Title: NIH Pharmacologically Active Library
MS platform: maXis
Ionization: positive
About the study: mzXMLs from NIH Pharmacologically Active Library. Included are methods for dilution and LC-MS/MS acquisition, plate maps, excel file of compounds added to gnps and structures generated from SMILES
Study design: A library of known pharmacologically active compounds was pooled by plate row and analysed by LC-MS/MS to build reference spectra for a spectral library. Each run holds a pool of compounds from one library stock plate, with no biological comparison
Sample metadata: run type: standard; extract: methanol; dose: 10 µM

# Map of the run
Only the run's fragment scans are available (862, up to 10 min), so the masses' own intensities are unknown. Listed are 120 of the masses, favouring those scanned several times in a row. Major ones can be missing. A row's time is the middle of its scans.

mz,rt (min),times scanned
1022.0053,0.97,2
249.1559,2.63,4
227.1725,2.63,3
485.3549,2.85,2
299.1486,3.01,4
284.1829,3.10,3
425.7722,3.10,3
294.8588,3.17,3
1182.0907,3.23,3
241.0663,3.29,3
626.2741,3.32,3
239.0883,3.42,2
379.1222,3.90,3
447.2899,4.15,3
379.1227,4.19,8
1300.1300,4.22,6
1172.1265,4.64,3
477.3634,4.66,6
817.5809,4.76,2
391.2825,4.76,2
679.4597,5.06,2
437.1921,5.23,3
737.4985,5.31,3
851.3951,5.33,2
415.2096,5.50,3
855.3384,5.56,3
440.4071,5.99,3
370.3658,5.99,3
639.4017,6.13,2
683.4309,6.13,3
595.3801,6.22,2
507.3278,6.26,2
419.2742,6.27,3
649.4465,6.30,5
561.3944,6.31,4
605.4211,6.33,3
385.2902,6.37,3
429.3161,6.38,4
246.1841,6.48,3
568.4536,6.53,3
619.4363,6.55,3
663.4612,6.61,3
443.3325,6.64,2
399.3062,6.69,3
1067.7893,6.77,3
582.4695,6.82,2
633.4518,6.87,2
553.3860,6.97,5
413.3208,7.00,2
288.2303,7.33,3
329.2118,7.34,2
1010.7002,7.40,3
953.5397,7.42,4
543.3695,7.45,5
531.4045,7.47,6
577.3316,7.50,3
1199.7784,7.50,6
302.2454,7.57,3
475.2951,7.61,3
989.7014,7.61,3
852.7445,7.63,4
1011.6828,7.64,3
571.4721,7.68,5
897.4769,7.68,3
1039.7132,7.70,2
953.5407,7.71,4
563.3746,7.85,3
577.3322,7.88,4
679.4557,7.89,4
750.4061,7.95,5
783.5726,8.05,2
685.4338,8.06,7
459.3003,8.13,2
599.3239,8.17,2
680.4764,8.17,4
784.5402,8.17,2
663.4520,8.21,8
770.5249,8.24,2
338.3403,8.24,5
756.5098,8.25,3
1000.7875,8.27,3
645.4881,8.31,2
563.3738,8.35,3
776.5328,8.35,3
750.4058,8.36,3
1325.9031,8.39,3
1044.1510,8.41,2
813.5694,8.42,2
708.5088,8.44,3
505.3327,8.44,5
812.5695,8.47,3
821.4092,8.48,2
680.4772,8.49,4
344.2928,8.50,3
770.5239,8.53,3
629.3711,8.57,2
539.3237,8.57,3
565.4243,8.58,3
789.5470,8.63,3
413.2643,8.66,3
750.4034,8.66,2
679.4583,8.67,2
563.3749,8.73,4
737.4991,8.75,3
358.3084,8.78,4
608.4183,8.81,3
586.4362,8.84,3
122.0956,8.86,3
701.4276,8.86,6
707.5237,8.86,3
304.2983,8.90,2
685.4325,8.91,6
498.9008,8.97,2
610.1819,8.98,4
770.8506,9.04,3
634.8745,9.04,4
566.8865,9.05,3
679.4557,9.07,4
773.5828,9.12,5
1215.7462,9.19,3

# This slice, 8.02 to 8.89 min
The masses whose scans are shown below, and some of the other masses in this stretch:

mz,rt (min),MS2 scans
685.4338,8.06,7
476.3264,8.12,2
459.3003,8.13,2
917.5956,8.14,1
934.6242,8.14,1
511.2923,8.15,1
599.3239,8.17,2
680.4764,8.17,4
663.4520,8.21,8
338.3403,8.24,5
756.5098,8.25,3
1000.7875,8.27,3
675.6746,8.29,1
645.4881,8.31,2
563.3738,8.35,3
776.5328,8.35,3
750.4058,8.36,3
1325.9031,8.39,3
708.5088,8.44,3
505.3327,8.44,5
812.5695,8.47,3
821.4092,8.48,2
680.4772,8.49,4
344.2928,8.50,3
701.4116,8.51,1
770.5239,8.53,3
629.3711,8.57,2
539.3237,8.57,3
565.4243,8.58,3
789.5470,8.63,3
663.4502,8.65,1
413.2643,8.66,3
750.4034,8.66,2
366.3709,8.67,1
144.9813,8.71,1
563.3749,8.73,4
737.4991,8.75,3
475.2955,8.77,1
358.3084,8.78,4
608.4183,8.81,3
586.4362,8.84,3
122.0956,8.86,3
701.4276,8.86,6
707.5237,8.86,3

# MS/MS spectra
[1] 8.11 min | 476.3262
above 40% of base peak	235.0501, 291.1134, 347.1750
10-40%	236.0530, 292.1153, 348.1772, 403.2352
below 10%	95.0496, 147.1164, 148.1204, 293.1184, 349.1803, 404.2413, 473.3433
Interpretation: Tentatively bis(2,4-ditert-butylphenyl) hydrogen phosphite, CC(C)(C)c1ccc(OP(O)Oc2ccc(C(C)(C)C)cc2C(C)(C)C)c(C(C)(C)C)c1 (C28H43O3P, [M+NH4]+). Confidence 0.56.
Chance of each structure for C28H43O3P [M+NH4]+: bis(2,4-ditert-butylphenyl) hydrogen phosphite, CC(C)(C)c1ccc(OP(O)Oc2ccc(C(C)(C)C)cc2C(C)(C)C)c(C(C)(C)C)c1 0.56; something else 0.44
Annotated peaks: m/z 147.1164 C11H15+; m/z 235.0501 C12H12O3P+; m/z 291.1134 C16H20O3P+; m/z 347.1750 C20H28O3P+; m/z 403.2352 C24H36O3P+ (C4H11N lost)

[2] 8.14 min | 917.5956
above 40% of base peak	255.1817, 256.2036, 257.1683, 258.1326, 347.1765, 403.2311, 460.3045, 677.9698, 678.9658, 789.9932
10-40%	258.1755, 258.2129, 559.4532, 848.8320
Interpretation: Elutes with scan 1, and the two masses fit one molecule, C28H43O3P, as [M+NH4]+ there and [2M+H]+ here. The ion is then C56H87O6P2+.

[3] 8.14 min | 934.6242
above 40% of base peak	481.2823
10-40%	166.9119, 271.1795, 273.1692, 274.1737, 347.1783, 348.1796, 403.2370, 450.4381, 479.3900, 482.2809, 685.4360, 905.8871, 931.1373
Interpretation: Ion C56H90NO6P2+, likely [2M+NH4]+ of C28H43O3P; structure open. Confidence 0.83. Likely class: Benzene and substituted derivatives. This ion alone may not settle the call.

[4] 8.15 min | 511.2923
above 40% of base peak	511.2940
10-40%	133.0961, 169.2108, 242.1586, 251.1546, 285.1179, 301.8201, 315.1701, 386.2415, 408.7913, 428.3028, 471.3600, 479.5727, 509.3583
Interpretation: Tentative composition C29H45NaO4P+. This ion alone may not settle the call.

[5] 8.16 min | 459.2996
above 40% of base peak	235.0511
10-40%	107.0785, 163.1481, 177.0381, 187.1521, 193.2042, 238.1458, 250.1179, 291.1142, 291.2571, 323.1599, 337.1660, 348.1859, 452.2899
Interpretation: Elutes with scan 1, and together they fit one molecule, C28H43O3P, as [M+NH4]+ there and [M+H]+ here. So this ion is probably C28H44O3P+.

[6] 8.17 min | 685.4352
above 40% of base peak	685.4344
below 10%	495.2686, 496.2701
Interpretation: Likely Tris(2,4-di-tert-butylphenyl)phosphate, CC(C)(C)c1ccc(OP(=O)(Oc2ccc(C(C)(C)C)cc2C(C)(C)C)Oc2ccc(C(C)(C)C)cc2C(C)(C)C)c(C(C)(C)C)c1 (C42H63O4P, [M+Na]+). This ion alone may not settle the call. Confidence 0.77.
Annotated peaks: m/z 495.2686 C30H40O4P+; m/z 685.4344 precursor

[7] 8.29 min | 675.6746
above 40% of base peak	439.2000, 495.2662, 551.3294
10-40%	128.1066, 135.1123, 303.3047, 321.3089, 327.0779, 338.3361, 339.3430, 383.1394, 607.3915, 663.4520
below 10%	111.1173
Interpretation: Tentative composition C44H87N2O2+. A better scan would help confirm this. Some main peaks are unassigned, so the spectrum may be mixed.

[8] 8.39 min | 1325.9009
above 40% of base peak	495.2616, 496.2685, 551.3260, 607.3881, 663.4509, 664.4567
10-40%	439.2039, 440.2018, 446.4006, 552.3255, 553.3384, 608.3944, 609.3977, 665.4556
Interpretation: Tentative composition C84H127O8P2+. This ion alone may not settle the call. Some main peaks are unassigned, so the spectrum may be mixed.

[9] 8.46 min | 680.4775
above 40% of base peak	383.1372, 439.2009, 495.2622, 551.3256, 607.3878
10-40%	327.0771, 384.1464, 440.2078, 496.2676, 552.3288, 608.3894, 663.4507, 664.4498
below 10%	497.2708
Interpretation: Likely Tris(2,4-di-tert-butylphenyl)phosphate, CC(C)(C)c1ccc(OP(=O)(Oc2ccc(C(C)(C)C)cc2C(C)(C)C)Oc2ccc(C(C)(C)C)cc2C(C)(C)C)c(C(C)(C)C)c1 (C42H63O4P, [M+NH4]+). Confidence 0.84.
Chance of each structure for C42H63O4P [M+NH4]+: Tris(2,4-di-tert-butylphenyl)phosphate, CC(C)(C)c1ccc(OP(=O)(Oc2ccc(C(C)(C)C)cc2C(C)(C)C)Oc2ccc(C(C)(C)C)cc2C(C)(C)C)c(C(C)(C)C)c1 0.84; something else 0.16
Annotated peaks: m/z 383.1372 C22H24O4P+; m/z 439.2009 C26H32O4P+; m/z 495.2622 C30H40O4P+; m/z 551.3256 C34H48O4P+; m/z 607.3878 C38H56O4P+ (C4H11N lost); m/z 663.4507 C42H64O4P+ (NH3 lost); m/z 664.4498 C41H63NO4P+ (CH4 lost)

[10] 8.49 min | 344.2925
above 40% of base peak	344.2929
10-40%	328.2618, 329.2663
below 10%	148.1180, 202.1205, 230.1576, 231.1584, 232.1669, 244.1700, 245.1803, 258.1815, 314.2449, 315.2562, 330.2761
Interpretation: Tentative composition C23H38NO+. Confidence 0.64.
Annotated peaks: m/z 202.1205 C13H16NO+; m/z 232.1669 C15H22NO+; m/z 244.1700 C16H22NO+; m/z 258.1815 C17H24NO+ (C6H14 lost); m/z 314.2449 C21H32NO+ (C2H6 lost); m/z 328.2618 C22H34NO+ (CH4 lost); m/z 330.2761 C22H36NO+ (CH2 lost); m/z 344.2929 precursor

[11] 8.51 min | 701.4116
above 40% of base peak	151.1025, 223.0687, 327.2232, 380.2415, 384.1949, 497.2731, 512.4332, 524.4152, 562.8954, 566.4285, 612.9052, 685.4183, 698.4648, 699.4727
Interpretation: Comes out with scan 9, and together they fit one molecule, C42H63O4P, as [M+NH4]+ there and [M+K]+ here. That would make the ion C42H63KO4P+.

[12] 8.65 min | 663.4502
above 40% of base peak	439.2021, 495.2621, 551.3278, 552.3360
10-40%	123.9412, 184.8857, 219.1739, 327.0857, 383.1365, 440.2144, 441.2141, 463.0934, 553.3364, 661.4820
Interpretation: Tentatively Tris(2,4-di-tert-butylphenyl)phosphate, CC(C)(C)c1ccc(OP(=O)(Oc2ccc(C(C)(C)C)cc2C(C)(C)C)Oc2ccc(C(C)(C)C)cc2C(C)(C)C)c(C(C)(C)C)c1 (C42H63O4P, [M+H]+).

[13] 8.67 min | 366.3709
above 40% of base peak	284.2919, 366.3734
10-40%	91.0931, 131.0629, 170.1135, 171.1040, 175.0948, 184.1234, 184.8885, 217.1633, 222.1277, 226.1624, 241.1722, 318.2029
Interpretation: Tentative composition C24H48NO+. A better scan would help confirm this. Some main peaks are unassigned, so the spectrum may be mixed.

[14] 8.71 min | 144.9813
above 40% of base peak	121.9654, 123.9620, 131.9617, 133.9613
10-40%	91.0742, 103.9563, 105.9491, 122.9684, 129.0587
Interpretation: Reads as inorganic or metal-containing ion. Confidence 0.80.

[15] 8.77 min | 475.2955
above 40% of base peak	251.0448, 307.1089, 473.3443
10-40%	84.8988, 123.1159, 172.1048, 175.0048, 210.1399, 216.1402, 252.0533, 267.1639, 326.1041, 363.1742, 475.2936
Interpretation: Tentative composition C28H44O4P+.

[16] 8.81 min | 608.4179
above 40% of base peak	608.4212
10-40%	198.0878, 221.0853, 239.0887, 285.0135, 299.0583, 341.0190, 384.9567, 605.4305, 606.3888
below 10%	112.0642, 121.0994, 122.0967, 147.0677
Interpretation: Tentative composition C36H60NNaO3P+. This ion alone may not settle the call.

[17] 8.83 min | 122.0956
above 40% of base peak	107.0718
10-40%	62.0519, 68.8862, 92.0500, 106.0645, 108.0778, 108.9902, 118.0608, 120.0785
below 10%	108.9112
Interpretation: Ion C8H12N+, likely [M+H]+ of C8H11N; structure open. A better scan would help confirm this. Confidence 0.80.
Chance of each structure for C8H11N [M+H]+: N,N-Dimethylaniline, CN(C)c1ccccc1 0.23; something else 0.77
Annotated peaks: m/z 92.0500 C6H6N+ (C2H6 lost); m/z 106.0645 C7H8N+ (CH4 lost)

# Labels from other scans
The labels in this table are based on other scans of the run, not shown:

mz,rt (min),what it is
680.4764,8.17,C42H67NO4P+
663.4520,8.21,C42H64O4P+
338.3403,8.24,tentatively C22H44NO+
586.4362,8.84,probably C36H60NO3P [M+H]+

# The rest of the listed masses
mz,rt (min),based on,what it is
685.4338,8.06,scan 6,"likely Tris(2,4-di-tert-butylphenyl)phosphate, C42H63O4P [M+Na]+, usually a lab contaminant"
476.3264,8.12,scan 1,"tentatively bis(2,4-ditert-butylphenyl) hydrogen phosphite, C28H43O3P [M+NH4]+, usually a lab contaminant"
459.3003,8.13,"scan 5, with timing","probably [M+H]+ of the molecule that gives 476.3264 (C28H43O3P), usually a lab contaminant"
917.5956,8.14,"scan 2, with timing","probably [2M+H]+ of the molecule that gives 476.3264 (C28H43O3P), usually a lab contaminant"
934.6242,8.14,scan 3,probably C28H43O3P [2M+NH4]+
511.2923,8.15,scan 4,tentatively C29H45NaO4P+
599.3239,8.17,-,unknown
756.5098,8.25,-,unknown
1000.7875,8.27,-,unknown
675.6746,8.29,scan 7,tentatively C44H87N2O2+ (the spectrum may be mixed)
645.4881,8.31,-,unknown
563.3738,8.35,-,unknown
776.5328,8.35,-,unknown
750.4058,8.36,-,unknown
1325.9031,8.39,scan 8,tentatively C84H127O8P2+ (the spectrum may be mixed)
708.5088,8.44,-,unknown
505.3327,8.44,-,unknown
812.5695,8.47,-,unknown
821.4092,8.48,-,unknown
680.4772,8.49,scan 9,"likely Tris(2,4-di-tert-butylphenyl)phosphate, C42H63O4P [M+NH4]+, usually a lab contaminant"
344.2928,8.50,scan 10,tentatively C23H38NO+
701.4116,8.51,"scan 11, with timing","probably [M+K]+ of the molecule that gives 680.4772 (likely Tris(2,4-di-tert-butylphenyl)phosphate), usually a lab contaminant"
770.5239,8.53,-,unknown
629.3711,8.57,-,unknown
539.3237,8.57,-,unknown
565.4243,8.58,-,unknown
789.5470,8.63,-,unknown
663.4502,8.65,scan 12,"tentatively Tris(2,4-di-tert-butylphenyl)phosphate, C42H63O4P [M+H]+, usually a lab contaminant"
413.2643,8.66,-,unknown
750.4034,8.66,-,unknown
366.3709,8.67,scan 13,tentatively C24H48NO+ (the spectrum may be mixed)
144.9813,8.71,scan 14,probably an inorganic or metal-containing ion
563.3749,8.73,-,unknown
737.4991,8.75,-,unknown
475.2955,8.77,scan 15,tentatively C28H44O4P+
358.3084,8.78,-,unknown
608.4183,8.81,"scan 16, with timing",probably [M+Na]+ of the molecule that gives 586.4362 (C36H60NO3P)
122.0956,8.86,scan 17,probably C8H11N [M+H]+
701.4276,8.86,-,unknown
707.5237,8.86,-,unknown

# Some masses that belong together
- At 8.12 min, 3 masses probably come from one molecule, tentatively bis(2,4-ditert-butylphenyl) hydrogen phosphite (C28H43O3P), usually a lab contaminant: 476.3264 [M+NH4]+, 459.3003 [M+H]+ and 917.5956 [2M+H]+.
- At 8.49 min, 2 masses probably come from one molecule, likely Tris(2,4-di-tert-butylphenyl)phosphate (C42H63O4P), usually a lab contaminant: 680.4772 [M+NH4]+ and 701.4116 [M+K]+.
- At 8.84 min, 2 masses probably come from one molecule, C36H60NO3P: 586.4362 [M+H]+ and 608.4183 [M+Na]+.